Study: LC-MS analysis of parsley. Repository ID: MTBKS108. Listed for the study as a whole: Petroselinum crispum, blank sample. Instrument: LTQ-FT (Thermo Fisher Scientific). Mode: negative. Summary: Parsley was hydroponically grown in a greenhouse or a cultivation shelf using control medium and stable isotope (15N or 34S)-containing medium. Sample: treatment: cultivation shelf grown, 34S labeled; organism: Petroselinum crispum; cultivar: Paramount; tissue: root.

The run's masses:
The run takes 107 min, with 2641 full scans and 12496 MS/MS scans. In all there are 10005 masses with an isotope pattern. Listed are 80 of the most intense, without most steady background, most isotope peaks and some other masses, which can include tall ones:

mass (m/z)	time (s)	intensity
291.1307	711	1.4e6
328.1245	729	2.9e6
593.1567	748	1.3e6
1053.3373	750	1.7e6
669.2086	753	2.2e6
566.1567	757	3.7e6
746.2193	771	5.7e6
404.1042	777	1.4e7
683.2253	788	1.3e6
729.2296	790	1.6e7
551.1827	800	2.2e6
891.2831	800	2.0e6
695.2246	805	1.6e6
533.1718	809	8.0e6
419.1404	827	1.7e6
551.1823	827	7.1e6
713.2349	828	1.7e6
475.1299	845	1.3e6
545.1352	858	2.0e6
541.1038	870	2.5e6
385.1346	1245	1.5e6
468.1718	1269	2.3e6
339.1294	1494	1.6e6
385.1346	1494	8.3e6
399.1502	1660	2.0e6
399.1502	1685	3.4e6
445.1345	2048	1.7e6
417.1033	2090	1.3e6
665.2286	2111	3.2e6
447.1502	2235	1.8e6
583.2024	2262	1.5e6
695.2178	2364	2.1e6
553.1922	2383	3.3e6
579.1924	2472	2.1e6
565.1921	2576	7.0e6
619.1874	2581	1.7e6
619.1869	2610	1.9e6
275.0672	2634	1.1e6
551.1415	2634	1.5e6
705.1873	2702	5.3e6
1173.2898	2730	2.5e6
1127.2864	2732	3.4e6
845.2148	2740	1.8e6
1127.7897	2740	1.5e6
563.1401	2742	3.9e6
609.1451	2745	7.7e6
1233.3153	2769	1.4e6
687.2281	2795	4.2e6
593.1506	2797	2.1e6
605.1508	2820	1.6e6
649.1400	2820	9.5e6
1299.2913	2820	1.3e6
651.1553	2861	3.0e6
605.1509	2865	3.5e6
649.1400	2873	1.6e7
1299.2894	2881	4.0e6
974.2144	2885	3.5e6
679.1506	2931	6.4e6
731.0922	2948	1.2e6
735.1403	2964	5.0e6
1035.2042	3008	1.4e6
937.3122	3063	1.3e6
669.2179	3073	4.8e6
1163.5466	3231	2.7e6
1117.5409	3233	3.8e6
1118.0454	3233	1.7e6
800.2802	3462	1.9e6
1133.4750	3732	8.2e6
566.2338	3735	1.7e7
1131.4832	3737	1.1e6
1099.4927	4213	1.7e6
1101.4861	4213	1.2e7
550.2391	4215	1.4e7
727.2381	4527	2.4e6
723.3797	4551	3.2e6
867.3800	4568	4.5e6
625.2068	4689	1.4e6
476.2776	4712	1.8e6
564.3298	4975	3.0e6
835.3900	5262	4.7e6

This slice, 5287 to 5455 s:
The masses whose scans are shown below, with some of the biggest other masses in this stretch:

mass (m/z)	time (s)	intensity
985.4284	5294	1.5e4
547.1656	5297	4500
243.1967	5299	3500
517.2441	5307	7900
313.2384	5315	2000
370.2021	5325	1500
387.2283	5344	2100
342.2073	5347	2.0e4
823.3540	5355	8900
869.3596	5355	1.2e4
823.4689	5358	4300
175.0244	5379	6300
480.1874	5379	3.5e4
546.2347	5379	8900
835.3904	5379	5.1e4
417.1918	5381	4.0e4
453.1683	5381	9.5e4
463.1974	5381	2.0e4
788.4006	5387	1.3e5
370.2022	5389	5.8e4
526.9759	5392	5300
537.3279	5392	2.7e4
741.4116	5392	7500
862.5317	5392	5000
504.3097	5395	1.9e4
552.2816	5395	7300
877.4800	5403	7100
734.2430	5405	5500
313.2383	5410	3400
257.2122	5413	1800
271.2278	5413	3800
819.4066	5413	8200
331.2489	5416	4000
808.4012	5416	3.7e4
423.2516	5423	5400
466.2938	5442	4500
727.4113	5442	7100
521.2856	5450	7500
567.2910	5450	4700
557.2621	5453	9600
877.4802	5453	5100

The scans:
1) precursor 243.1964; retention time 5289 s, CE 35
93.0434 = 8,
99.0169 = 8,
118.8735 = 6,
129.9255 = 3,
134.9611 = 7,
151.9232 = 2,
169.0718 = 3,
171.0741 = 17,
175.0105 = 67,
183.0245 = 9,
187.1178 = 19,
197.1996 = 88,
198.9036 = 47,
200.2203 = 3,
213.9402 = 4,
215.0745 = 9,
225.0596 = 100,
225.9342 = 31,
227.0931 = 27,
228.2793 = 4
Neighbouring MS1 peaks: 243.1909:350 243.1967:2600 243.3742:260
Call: Ion formula probably C14H27O3-. Some main peaks are unassigned, so the spectrum may be mixed.

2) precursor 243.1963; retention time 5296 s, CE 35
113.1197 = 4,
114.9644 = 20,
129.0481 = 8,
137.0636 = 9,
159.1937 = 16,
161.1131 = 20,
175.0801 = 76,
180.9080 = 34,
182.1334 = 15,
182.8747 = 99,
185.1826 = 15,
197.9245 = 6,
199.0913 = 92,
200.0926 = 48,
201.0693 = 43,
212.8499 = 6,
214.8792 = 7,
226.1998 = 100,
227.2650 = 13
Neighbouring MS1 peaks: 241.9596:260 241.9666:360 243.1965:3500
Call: Ion formula probably C14H27O3-. Some main peaks are unassigned, so the spectrum may be mixed.

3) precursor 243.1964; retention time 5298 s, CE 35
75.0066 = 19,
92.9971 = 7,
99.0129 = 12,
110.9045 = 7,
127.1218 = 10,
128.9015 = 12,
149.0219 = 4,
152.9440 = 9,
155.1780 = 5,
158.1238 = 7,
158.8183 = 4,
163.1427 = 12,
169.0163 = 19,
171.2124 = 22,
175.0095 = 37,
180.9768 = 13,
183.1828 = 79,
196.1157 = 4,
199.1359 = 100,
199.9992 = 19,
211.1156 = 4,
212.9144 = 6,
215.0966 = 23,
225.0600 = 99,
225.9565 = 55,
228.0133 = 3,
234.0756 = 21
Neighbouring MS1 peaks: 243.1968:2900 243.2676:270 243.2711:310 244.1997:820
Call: Ion formula probably C14H27O3-. Some main peaks are unassigned, so the spectrum may be mixed.

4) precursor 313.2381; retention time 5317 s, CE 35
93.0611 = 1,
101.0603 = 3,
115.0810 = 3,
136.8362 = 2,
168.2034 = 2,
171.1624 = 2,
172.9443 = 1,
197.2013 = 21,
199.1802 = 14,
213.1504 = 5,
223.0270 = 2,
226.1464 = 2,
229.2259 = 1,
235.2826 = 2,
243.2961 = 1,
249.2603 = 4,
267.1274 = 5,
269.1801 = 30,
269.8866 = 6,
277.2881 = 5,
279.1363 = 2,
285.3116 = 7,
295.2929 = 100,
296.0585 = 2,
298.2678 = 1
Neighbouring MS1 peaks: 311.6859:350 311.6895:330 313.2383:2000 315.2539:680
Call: Ion formula probably C18H33O4-. Some main peaks are unassigned, so the spectrum may be mixed.

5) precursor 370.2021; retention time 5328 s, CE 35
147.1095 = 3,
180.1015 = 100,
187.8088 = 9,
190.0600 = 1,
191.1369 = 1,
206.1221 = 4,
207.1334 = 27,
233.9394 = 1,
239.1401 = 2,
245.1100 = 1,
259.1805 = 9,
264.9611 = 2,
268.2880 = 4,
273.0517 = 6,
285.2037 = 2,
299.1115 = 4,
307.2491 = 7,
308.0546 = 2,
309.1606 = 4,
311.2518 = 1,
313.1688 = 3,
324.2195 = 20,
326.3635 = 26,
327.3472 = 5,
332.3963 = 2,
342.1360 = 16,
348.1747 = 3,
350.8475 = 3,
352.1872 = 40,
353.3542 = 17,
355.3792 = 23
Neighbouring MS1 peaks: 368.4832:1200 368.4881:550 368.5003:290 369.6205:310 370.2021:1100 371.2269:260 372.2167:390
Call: Ion formula probably C22H28NO4-.

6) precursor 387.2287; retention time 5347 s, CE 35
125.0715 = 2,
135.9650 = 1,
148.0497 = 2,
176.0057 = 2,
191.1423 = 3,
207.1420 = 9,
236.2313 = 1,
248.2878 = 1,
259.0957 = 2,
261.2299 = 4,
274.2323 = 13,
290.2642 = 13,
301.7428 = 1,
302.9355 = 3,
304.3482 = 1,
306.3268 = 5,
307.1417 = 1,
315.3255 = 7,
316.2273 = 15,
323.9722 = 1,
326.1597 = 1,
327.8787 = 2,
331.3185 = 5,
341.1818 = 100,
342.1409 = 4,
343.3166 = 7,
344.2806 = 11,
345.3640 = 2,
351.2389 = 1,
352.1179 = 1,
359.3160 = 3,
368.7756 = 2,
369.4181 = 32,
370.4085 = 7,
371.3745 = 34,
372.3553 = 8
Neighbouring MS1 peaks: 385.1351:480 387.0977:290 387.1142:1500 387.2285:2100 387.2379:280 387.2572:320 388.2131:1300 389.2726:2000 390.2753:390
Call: Ion formula probably C22H31N2O4-. Some main peaks are unassigned, so the spectrum may be mixed. The spectrum may be mixed.

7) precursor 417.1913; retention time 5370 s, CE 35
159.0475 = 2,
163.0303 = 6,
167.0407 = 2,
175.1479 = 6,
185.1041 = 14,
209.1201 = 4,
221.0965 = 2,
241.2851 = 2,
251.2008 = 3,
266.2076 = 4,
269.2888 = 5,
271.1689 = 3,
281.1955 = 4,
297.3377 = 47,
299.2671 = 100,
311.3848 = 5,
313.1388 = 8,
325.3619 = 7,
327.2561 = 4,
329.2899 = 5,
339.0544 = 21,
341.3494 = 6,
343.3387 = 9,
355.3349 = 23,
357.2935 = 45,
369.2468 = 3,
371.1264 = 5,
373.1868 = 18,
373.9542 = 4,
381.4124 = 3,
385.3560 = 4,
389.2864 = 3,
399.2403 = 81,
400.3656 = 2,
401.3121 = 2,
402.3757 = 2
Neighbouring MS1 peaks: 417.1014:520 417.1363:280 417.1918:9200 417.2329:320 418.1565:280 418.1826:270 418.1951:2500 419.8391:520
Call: Ion formula probably C23H29O7-. This scan alone may not settle the call. Some main peaks are unassigned, so the spectrum may be mixed.

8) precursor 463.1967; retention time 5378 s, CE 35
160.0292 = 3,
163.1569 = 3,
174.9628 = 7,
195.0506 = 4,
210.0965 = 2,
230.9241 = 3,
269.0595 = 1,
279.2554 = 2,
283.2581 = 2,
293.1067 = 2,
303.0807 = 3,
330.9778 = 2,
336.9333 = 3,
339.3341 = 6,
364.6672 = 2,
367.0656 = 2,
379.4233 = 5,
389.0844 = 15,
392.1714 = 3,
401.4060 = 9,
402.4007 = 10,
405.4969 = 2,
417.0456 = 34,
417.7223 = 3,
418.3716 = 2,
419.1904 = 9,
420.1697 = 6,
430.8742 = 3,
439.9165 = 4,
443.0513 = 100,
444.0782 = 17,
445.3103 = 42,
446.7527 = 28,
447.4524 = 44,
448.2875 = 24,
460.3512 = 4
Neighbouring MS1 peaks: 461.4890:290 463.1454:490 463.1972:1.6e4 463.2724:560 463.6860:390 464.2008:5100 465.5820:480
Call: Appears at about the same time as scan 7, and together they fit one molecule, C23H30O7, as [M-H]- there and [M+HCOO]- here. That would make the ion C24H31O9-.

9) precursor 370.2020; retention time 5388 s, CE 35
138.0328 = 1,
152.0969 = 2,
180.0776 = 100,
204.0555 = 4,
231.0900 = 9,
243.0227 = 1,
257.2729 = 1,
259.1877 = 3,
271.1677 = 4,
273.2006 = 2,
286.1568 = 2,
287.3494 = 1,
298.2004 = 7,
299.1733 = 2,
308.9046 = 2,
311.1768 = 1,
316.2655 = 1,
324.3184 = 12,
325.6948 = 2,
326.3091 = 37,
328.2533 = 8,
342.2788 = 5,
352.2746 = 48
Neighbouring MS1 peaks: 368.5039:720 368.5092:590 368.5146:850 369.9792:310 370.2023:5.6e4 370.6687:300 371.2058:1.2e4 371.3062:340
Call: Ion formula probably C22H28NO4-.

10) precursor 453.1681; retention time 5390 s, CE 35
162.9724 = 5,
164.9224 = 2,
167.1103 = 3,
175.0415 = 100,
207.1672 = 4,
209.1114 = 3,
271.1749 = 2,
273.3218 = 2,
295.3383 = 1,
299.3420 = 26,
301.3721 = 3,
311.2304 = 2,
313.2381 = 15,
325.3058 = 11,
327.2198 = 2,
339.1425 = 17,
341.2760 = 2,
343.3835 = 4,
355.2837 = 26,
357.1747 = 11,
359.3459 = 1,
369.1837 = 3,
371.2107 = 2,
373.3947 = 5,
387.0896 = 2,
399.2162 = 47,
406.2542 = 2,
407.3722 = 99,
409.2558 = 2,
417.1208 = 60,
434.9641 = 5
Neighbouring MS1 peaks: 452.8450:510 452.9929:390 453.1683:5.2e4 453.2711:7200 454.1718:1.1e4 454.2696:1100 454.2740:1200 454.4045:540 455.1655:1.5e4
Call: This mass peaks at the same time as that of scan 7, and the two masses fit one molecule, C23H30O7, as [M-H]- there and [M+Cl]- here. That would make the ion C23H30ClO7-.

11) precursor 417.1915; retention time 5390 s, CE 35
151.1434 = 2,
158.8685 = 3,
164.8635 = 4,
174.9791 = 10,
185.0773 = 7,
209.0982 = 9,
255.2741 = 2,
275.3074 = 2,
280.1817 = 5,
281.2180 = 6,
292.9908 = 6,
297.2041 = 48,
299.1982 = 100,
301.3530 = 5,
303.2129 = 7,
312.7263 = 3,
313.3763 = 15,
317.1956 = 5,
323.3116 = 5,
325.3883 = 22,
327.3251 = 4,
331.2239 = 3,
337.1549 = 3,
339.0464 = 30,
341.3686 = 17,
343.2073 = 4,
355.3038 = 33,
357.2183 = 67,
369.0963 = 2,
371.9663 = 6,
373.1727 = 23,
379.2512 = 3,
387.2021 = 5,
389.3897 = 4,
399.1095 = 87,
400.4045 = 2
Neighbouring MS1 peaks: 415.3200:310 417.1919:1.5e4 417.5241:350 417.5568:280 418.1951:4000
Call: Ion formula probably C23H29O7-. Some main peaks are unassigned, so the spectrum may be mixed.

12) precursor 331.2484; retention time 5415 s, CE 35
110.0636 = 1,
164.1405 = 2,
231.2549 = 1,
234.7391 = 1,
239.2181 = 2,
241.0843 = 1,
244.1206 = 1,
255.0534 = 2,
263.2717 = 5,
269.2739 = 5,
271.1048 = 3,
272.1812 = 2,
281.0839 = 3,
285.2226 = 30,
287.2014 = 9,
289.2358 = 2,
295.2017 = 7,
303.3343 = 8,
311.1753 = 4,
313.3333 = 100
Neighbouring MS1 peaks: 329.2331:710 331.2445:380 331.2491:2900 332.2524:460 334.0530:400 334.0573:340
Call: Ion formula probably C18H35O5-. Another ion of the same compound would help confirm this. Some main peaks are unassigned, so the spectrum may be mixed.

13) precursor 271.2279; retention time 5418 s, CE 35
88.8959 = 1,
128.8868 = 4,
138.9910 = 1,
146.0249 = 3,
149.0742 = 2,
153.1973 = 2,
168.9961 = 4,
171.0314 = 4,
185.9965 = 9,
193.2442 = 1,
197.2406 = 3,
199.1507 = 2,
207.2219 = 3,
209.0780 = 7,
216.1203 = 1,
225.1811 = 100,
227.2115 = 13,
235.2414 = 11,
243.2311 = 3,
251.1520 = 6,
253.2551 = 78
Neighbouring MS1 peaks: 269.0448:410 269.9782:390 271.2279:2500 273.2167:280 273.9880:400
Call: Ion formula probably C16H31O3-. Some main peaks are unassigned, so the spectrum may be mixed.

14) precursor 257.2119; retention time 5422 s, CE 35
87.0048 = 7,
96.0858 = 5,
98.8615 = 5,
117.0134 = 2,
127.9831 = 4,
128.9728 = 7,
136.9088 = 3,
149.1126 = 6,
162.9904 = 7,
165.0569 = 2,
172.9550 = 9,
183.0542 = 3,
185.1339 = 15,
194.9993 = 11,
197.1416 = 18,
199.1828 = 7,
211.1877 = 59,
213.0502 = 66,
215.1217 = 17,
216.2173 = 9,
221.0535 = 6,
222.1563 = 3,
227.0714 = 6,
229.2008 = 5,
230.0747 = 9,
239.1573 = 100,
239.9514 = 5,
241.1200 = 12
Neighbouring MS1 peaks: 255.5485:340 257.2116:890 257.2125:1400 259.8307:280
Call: Ion formula probably C15H29O3-. Some main peaks are unassigned, so the spectrum may be mixed.

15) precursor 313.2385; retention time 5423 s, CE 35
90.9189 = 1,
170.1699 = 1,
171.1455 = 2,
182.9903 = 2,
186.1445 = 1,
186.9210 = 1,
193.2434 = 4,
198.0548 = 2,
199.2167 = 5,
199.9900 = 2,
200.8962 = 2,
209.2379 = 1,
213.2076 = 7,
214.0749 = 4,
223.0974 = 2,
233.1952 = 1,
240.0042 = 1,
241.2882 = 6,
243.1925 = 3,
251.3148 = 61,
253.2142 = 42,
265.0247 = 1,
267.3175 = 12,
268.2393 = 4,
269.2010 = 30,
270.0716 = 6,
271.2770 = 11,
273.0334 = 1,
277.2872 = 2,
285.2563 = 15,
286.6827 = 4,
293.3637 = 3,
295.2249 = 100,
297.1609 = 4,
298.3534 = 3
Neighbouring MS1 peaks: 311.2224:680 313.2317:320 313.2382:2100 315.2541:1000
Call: Ion formula probably C18H33O4-. Some main peaks are unassigned, so the spectrum may be mixed.

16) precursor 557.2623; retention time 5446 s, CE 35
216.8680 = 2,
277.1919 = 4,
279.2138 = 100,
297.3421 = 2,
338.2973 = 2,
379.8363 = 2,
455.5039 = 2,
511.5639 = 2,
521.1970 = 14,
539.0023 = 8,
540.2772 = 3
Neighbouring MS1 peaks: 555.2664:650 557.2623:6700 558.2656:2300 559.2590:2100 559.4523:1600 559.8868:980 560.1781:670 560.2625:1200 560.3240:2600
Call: Ion formula probably C24H43O14-. The selected precursor is its M+2 isotope peak.

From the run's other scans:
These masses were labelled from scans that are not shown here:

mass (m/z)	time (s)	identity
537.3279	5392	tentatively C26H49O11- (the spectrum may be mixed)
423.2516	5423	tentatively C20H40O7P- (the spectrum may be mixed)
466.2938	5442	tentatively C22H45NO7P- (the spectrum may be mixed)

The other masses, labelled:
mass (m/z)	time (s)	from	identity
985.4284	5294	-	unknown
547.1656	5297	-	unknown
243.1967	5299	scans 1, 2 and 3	tentatively C14H27O3- (the spectrum may be mixed)
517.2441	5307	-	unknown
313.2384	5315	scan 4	tentatively C18H33O4- (the spectrum may be mixed)
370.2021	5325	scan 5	tentatively C22H28NO4-
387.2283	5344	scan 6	tentatively C22H31N2O4- (the spectrum may be mixed)
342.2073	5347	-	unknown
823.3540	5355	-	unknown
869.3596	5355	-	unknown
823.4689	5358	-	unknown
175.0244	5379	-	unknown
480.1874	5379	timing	probably [M+NO3]- of the molecule that gives 453.1683 (tentatively C23H30O7)
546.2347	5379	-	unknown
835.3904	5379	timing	probably [2M-H]- of the molecule that gives 453.1683 (tentatively C23H30O7)
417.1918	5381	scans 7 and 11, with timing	probably [M-H]- of the molecule that gives 453.1683 (tentatively C23H30O7)
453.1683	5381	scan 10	tentatively C23H30ClO7- (the spectrum may be mixed), which with 417.1918, 463.1974, 480.1874 and 835.3904 fits [M+Cl]- of C23H30O7
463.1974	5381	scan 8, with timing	probably [M+HCOO]- of the molecule that gives 453.1683 (tentatively C23H30O7)
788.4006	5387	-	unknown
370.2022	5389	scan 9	tentatively C22H28NO4-
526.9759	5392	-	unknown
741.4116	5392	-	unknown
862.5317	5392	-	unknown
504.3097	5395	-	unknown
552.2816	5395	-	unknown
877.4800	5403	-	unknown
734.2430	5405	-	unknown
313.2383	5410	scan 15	tentatively C18H33O4- (the spectrum may be mixed)
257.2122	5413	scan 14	tentatively C15H29O3- (the spectrum may be mixed)
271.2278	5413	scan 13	tentatively C16H31O3- (the spectrum may be mixed)
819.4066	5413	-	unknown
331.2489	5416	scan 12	tentatively C18H35O5- (the spectrum may be mixed)
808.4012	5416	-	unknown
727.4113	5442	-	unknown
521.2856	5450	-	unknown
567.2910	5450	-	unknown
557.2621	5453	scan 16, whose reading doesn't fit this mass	unknown
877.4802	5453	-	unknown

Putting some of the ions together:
- At 5381 s, 5 masses probably come from one molecule, C23H30O7: 453.1683 [M+Cl]-, 417.1918 [M-H]-, 463.1974 [M+HCOO]-, 480.1874 [M+NO3]- and 835.3904 [2M-H]-.